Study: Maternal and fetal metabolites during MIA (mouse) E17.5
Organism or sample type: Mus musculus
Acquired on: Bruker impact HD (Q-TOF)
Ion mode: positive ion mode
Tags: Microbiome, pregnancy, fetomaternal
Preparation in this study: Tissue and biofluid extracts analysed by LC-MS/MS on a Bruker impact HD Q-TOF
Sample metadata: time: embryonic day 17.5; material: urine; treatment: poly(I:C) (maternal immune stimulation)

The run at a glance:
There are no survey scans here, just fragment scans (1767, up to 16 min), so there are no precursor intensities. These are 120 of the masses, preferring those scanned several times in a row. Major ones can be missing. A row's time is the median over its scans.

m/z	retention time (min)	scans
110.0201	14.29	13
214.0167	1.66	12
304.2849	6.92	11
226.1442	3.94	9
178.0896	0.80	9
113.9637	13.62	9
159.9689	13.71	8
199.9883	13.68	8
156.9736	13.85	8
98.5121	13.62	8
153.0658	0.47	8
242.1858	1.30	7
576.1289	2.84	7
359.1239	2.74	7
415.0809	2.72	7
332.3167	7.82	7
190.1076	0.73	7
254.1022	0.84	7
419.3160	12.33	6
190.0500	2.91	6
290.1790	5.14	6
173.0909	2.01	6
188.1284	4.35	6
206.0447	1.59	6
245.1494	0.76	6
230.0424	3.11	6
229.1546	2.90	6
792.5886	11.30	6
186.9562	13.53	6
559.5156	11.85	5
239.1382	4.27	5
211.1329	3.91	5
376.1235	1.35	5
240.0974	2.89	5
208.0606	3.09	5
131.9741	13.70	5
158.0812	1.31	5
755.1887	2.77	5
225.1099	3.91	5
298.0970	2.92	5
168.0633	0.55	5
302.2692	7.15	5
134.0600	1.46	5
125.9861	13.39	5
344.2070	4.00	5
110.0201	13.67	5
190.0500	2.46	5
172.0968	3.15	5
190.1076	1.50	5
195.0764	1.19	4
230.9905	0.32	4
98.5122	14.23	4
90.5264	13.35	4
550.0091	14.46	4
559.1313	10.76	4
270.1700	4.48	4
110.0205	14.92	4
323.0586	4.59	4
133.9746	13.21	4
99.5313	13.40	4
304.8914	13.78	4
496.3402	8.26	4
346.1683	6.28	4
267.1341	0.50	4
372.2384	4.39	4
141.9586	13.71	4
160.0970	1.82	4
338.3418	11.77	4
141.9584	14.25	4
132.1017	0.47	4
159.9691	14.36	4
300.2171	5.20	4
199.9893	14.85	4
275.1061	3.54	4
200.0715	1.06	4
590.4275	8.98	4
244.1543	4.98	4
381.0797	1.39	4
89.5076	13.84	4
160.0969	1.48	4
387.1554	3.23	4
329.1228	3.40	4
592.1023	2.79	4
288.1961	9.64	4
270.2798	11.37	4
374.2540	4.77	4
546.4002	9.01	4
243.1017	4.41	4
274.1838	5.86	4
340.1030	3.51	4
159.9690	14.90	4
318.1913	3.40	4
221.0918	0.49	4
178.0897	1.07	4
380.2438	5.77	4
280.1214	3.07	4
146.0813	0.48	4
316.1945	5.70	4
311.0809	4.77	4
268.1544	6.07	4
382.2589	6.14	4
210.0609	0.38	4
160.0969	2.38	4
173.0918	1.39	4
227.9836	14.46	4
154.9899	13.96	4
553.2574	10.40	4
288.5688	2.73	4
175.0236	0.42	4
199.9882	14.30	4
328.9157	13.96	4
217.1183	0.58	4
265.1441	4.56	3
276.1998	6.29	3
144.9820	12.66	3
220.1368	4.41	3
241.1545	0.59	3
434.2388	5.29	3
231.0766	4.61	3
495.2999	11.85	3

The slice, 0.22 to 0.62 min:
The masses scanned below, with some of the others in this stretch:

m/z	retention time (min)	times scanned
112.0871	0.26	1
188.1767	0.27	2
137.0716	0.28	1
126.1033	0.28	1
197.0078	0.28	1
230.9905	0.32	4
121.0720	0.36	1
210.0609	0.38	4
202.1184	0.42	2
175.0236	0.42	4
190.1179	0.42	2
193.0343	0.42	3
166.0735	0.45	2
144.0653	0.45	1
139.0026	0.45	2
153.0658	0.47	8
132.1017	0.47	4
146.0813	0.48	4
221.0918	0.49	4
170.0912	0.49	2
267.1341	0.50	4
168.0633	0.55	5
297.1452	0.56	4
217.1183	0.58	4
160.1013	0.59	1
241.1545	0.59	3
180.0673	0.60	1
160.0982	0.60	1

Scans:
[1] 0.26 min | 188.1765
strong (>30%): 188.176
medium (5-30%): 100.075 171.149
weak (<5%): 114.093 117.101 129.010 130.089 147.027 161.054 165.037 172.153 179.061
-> Likely formula C9H21N3O ([M+H]+, ion C9H22N3O+).
Annotated peaks: 188.176 C9H22N3O+ precursor; 171.149 C9H19N2O+ (NH3 lost); 117.101 C5H13N2O+ (C4H9N lost); 114.093 C6H12NO+ (C3H10N2 lost); 100.075 C5H10NO+ (C4H12N2 lost)
Candidates for C9H21N3O [M+H]+, with the chance of each: N1-Acetylspermidine, CC(=O)NCCCNCCCCN (36%); something else (64%)

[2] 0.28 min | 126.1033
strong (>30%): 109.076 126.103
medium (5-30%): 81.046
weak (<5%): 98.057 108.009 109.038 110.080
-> Likely formula C6H11N3 ([M+H]+, ion C6H12N3+).
Annotated peaks: 126.103 C6H12N3+ precursor; 109.076 C6H9N2+ (NH3 lost)

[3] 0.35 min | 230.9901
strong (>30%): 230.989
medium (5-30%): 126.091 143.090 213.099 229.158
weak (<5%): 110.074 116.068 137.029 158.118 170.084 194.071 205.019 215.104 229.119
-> Tentative composition C6H8KO7+. Another ion of the same compound would help confirm this.

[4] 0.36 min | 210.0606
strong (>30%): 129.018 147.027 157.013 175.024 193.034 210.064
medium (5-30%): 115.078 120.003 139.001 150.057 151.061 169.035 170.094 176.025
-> [M+NH4]+ of C6H8O7, probably Citric acid, O=C(O)CC(O)(CC(=O)O)C(=O)O.
Annotated peaks: 193.034 C6H9O7+ (NH3 lost); 175.024 C6H7O6+ (H2O + NH3 lost); 169.035 C4H9O7+ (C2H3N lost); 157.013 C6H5O5+ (2 H2O + NH3 lost); 151.061 C5H11O5+ (CHNO2 lost); 129.018 C5H5O4+
Candidates for C6H8O7 [M+NH4]+, with the chance of each: Citric acid, O=C(O)CC(O)(CC(=O)O)C(=O)O (79%); Isocitric acid, O=C(O)CC(C(=O)O)C(O)C(=O)O (3%); something else (18%)

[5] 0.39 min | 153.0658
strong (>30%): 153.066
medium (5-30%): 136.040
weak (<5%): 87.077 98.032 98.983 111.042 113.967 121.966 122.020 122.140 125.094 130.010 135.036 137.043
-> Likely formula C7H8N2O2 ([M+H]+, ion C7H9N2O2+).
Annotated peaks: 153.066 C7H9N2O2+ precursor; 136.040 C7H6NO2+ (NH3 lost)
Candidates for C7H8N2O2 [M+H]+, with the chance of each: N1-Methyl-4-pyridone-3-carboxamide, Cn1ccc(=O)c(C(N)=O)c1 (44%); 3-amino-2-aminooxybenzaldehyde, NOc1c(N)cccc1C=O (6%); something else (50%)

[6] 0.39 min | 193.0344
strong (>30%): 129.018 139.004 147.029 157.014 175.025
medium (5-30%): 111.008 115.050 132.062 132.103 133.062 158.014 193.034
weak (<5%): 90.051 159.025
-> Appears at about the same time as scan 4, and together they fit one molecule, C6H8O7, as [M+NH4]+ there and [M+H]+ here. [M+H]+ of C6H8O7; best candidate, uncertain: Citric acid, O=C(O)CC(O)(CC(=O)O)C(=O)O. This scan alone may not settle the call.
Annotated peaks: 193.034 C6H9O7+ precursor; 157.014 C6H5O5+ (2 H2O lost); 147.029 C5H7O5+ (CH2O2 lost); 129.018 C5H5O4+ (CH2O2 + H2O lost); 111.008 C5H3O3+
Candidates for C6H8O7 [M+H]+, with the chance of each: Citric acid, O=C(O)CC(O)(CC(=O)O)C(=O)O (58%); Isocitric acid, O=C(O)CC(C(=O)O)C(O)C(=O)O (4%); 2-(dioxiran-3-ylmethyl)-2-hydroxybutanedioic acid, O=C(O)CC(O)(CC1OO1)C(=O)O (3%); 3,5,6-trihydroxy-4-oxooxane-2-carboxylic acid, O=C1C(O)C(O)OC(C(=O)O)C1O (3%); 1-hydroxypropane-1,1,3-tricarboxylic acid, O=C(O)CCC(O)(C(=O)O)C(=O)O (3%); something else (29%)

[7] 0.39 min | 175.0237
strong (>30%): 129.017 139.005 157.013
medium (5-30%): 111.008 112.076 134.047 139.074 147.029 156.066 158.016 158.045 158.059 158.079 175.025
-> Elutes with scan 4, and the two masses fit one molecule, C6H8O7, as [M+NH4]+ there and [M+H-H2O]+ here. [M+H-H2O]+ of C6H8O7; best candidate, uncertain: Citric acid, O=C(O)CC(O)(CC(=O)O)C(=O)O. This scan alone may not settle the call.
Annotated peaks: 175.025 C6H7O6+ precursor; 157.013 C6H5O5+ (H2O lost); 147.029 C5H7O5+ (CO lost); 129.017 C5H5O4+ (CH2O2 lost); 111.008 C5H3O3+ (CH2O2 + H2O lost)
Candidates, with the chance of each: Citric acid, O=C(O)CC(O)(CC(=O)O)C(=O)O as [M+H-H2O]+ (62%); Aconitic acid, O=C(O)C=C(CC(=O)O)C(=O)O as [M+H]+ (7%); something else (31%)

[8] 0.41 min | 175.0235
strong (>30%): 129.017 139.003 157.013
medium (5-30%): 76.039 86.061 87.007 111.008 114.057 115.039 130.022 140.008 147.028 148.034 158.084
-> Appears at about the same time as scan 4, and together they fit one molecule, C6H8O7, as [M+NH4]+ there and [M+H-H2O]+ here. So this ion is probably C6H7O6+.
Annotated peaks: 157.013 C6H5O5+ (H2O lost); 147.028 C5H7O5+ (CO lost); 129.017 C5H5O4+ (CH2O2 lost); 111.008 C5H3O3+ (CH2O2 + H2O lost); 87.007 C3H3O3+ (C3H4O3 lost)

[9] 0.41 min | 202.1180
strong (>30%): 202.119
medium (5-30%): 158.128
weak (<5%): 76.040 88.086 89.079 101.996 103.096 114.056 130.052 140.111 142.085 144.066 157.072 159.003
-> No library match. Tentative formulas, best first: C8H16N3O3+ 0.60. The first would be C8H15N3O3 as [M+H]+. If C8H16N3O3+: assigned product ions: 158.128 C7H16N3O+, 144.066 C6H10NO3+, 114.056 C5H8NO2+, 88.086 C3H10N3+, 76.040 C2H6NO2+. Neutral losses: CO2 to 158.128.

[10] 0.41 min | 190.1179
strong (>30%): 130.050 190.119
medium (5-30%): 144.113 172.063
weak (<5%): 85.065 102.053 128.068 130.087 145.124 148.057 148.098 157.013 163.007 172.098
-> Tentative composition C7H16N3O3+. The call may need more than this one scan.
Annotated peaks: 190.119 C7H16N3O3+ precursor; 144.113 C6H14N3O+ (CH2O2 lost); 130.087 C6H12NO2+ (CH4N2O lost); 130.050 C5H8NO3+ (C2H8N2 lost); 85.065 C5H9O+

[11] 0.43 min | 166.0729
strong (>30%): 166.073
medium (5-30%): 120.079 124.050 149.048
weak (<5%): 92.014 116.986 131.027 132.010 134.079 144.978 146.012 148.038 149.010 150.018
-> Tentative composition C6H8N5O+. This scan alone may not settle the call.

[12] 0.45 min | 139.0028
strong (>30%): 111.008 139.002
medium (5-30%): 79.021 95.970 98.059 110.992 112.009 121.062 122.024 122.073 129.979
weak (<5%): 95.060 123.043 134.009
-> Tentative composition C6H3O4+. This scan alone may not settle the call.
Annotated peaks: 139.002 C6H3O4+ precursor; 111.008 C5H3O3+ (CO lost)

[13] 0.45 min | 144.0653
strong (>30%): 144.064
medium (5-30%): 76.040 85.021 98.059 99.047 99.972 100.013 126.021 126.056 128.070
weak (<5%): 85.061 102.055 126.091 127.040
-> The ion is C6H10NO3+.

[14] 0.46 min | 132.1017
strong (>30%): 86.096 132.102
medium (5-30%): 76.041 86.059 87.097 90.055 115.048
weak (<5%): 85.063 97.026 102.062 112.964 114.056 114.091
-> Likely formula C6H13NO2 ([M+H]+, ion C6H14NO2+). Class: Carboxylic acids and derivatives.
Annotated peaks: 132.102 C6H14NO2+ precursor; 90.055 C3H8NO2+ (C3H6 lost); 86.096 C5H12N+ (CH2O2 lost); 86.059 C4H8NO+ (C2H6O lost)
Candidates for C6H13NO2 [M+H]+, with the chance of each: Leucine, CC(C)CC(N)C(=O)O (48%); Isoleucine, CCC(C)C(N)C(=O)O (6%); something else (46%)

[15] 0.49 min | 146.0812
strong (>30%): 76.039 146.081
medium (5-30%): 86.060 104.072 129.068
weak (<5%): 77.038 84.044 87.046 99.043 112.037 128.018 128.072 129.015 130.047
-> Likely formula C6H11NO3 ([M+H]+, ion C6H12NO3+).
Annotated peaks: 146.081 C6H12NO3+ precursor; 128.072 C6H10NO2+ (H2O lost); 99.043 C5H7O2+ (CH5NO lost); 86.060 C4H8NO+ (C2H4O2 lost); 84.044 C4H6NO+ (C2H6O2 lost); 76.039 C2H6NO2+ (C4H6O lost)
Candidates for C6H11NO3 [M+H]+, with the chance of each: N-Isobutyrylglycine, CC(C)C(=O)NCC(=O)O (9%); N-butyrylglycine, CCCC(=O)NCC(=O)O (7%); something else (84%)

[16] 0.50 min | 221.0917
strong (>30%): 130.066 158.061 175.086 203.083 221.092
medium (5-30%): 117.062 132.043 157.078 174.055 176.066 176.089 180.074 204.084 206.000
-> Likely formula C11H12N2O3 ([M+H]+, ion C11H13N2O3+).
Annotated peaks: 221.092 C11H13N2O3+ precursor; 203.083 C11H11N2O2+ (H2O lost); 175.086 C10H11N2O+ (CH2O2 lost); 174.055 C10H8NO2+ (CH5NO lost); 158.061 C10H8NO+ (CH5NO2 lost); 130.066 C9H8N+ (C2H5NO3 lost)

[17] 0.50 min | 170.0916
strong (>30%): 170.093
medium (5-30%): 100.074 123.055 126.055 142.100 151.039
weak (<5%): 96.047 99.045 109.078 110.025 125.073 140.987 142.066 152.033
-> Tentative composition C7H12N3O2+. Another ion of the same compound would help confirm this.

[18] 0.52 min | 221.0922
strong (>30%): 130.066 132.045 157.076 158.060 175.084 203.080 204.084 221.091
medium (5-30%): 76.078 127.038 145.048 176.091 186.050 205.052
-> Likely formula C11H12N2O3 ([M+H]+, ion C11H13N2O3+). This scan alone may not settle the call.
Annotated peaks: 221.091 C11H13N2O3+ precursor; 203.080 C11H11N2O2+ (H2O lost); 158.060 C10H8NO+ (CH5NO2 lost); 157.076 C10H9N2+ (CH2O2 + H2O lost); 132.045 C8H6NO+ (C3H7NO2 lost); 130.066 C9H8N+ (C2H5NO3 lost)

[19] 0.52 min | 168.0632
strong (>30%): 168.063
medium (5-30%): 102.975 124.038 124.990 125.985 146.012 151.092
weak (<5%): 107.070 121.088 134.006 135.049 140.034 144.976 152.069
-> Elutes with scan 15, and the two masses fit one molecule, C6H11NO3, as [M+H]+ there and [M+Na]+ here. That would make the ion C6H11NNaO3+.

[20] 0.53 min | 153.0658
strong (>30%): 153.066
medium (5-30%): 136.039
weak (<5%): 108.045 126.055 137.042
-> [M+H]+ of C7H8N2O2, probably N1-Methyl-4-pyridone-3-carboxamide, Cn1ccc(=O)c(C(N)=O)c1. Class: Pyridines and derivatives.
Annotated peaks: 153.066 C7H9N2O2+ precursor; 136.039 C7H6NO2+ (NH3 lost); 108.045 C6H6NO+ (CH3NO lost)
Candidates for C7H8N2O2 [M+H]+, with the chance of each: N1-Methyl-4-pyridone-3-carboxamide, Cn1ccc(=O)c(C(N)=O)c1 (79%); something else (21%)

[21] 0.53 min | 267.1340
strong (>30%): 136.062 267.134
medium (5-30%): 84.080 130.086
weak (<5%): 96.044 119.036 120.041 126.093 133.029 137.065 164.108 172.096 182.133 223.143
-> Tentative composition C13H19N2O4+. The call may need more than this one scan.
Annotated peaks: 267.134 C13H19N2O4+ precursor; 172.096 C8H14NO3+ (C5H5NO lost); 130.086 C6H12NO2+; 96.044 C5H6NO+; 84.080 C5H10N+

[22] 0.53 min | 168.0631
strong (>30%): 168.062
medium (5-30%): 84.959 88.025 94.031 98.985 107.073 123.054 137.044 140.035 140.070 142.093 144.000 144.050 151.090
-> Elutes with scan 15, and the two masses fit one molecule, C6H11NO3, as [M+H]+ there and [M+Na]+ here. The ion is then C6H11NNaO3+.

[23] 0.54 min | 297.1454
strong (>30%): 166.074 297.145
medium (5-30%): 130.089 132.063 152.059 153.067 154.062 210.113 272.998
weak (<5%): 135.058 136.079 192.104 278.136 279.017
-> Tentative composition C14H21N2O5+. The call may need more than this one scan.
Annotated peaks: 297.145 C14H21N2O5+ precursor; 210.113 C11H16NO3+ (C3H5NO2 lost)
Candidates for C14H20N2O5 [M+H]+, with the chance of each: CC(=O)NC(CCCCn1cc(O)c(=O)cc1C)C(=O)O (in silico) (7%); CC(=O)NC(CCCCn1ccc(=O)c(O)c1C)C(=O)O (in silico) (3%); something else (90%)

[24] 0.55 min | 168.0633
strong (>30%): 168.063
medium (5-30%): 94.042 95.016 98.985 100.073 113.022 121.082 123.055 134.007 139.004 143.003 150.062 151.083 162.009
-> Appears at about the same time as scan 15, and the two masses fit one molecule, C6H11NO3, as [M+H]+ there and [M+Na]+ here. That would make the ion C6H11NNaO3+.

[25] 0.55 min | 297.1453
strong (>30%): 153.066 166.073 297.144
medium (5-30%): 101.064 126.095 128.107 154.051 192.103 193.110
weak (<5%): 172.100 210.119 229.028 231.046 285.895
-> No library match. Tentative formulas, best first: C14H21N2O5+ 0.24.

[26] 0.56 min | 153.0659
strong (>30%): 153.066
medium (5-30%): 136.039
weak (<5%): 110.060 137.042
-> Likely formula C7H8N2O2 ([M+H]+, ion C7H9N2O2+).
Annotated peaks: 153.066 C7H9N2O2+ precursor; 136.039 C7H6NO2+ (NH3 lost); 110.060 C6H8NO+ (HNCO lost)

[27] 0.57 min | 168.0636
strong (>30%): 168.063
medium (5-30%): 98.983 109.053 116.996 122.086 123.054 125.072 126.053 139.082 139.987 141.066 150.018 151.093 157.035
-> Appears at about the same time as scan 15, and together they fit one molecule, C6H11NO3, as [M+H]+ there and [M+Na]+ here. From this scan alone: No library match. No confident formula. Neutral losses: C2H2O to 126.053.

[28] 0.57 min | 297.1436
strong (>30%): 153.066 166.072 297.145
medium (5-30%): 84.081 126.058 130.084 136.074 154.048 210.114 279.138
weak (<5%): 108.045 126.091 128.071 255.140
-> Tentative composition C14H21N2O5+. The call may need more than this one scan.
Annotated peaks: 297.145 C14H21N2O5+ precursor; 210.114 C11H16NO3+ (C3H5NO2 lost); 166.072 C5H12NO5+; 153.066 C7H9N2O2+; 128.071 C6H10NO2+; 126.091 C7H12NO+; 108.045 C6H6NO+; 84.081 C5H10N+

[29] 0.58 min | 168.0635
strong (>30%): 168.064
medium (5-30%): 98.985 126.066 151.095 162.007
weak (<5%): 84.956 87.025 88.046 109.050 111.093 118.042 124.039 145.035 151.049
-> Appears at about the same time as scan 15, and the two masses fit one molecule, C6H11NO3, as [M+H]+ there and [M+Na]+ here. That would make the ion C6H11NNaO3+.

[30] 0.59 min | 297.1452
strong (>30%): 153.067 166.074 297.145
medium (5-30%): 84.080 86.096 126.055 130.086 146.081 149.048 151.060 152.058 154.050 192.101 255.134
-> Tentative composition C14H21N2O5+. The call may need more than this one scan.
Annotated peaks: 297.145 C14H21N2O5+ precursor; 255.134 C12H19N2O4+ (C2H2O lost); 192.101 C11H14NO2+; 154.050 C7H8NO3+; 153.067 C7H9N2O2+; 151.060 C5H11O5+; 146.081 C6H12NO3+; 130.086 C6H12NO2+; 126.055 C6H8NO2+; 86.096 C5H12N+; 84.080 C5H10N+

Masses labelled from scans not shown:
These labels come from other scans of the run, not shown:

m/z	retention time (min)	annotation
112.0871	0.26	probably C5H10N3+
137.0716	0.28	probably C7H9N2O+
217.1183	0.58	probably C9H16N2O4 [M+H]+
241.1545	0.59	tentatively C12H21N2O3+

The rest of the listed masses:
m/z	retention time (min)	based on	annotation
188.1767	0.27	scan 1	probably C9H21N3O [M+H]+
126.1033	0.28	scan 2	probably C6H11N3 [M+H]+
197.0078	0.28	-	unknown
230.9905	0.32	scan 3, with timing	probably [M+K]+ of the molecule that gives 210.0609 (likely Citric acid)
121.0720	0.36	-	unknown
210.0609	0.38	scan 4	likely Citric acid, C6H8O7 [M+NH4]+
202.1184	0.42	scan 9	unknown
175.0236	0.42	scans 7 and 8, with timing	probably [M+H-H2O]+ of the molecule that gives 210.0609 (likely Citric acid)
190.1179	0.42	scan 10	tentatively C7H16N3O3+
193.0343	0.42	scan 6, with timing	probably [M+H]+ of the molecule that gives 210.0609 (likely Citric acid)
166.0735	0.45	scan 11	tentatively C6H8N5O+
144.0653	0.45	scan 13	probably C6H10NO3+
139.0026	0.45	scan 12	tentatively C6H3O4+
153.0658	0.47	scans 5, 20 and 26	likely N1-Methyl-4-pyridone-3-carboxamide, C7H8N2O2 [M+H]+
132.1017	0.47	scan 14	probably C6H13NO2 [M+H]+
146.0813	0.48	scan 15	probably C6H11NO3 [M+H]+
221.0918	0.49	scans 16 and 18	probably C11H12N2O3 [M+H]+
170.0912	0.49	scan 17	tentatively C7H12N3O2+
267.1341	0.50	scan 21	tentatively C13H19N2O4+
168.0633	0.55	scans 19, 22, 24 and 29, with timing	probably [M+Na]+ of the molecule that gives 146.0813 (C6H11NO3)
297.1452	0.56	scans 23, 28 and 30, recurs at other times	tentatively C14H21N2O5+ (perhaps background, or a peak's tail)
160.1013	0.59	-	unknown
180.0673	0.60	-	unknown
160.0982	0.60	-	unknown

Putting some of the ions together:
- At 0.38 min, 4 masses probably come from one molecule, likely Citric acid (C6H8O7): 210.0609 [M+NH4]+, 193.0343 [M+H]+, 230.9905 [M+K]+ and 175.0236 [M+H-H2O]+.
- At 0.48 min, 2 masses probably come from one molecule, C6H11NO3: 146.0813 [M+H]+ and 168.0633 [M+Na]+.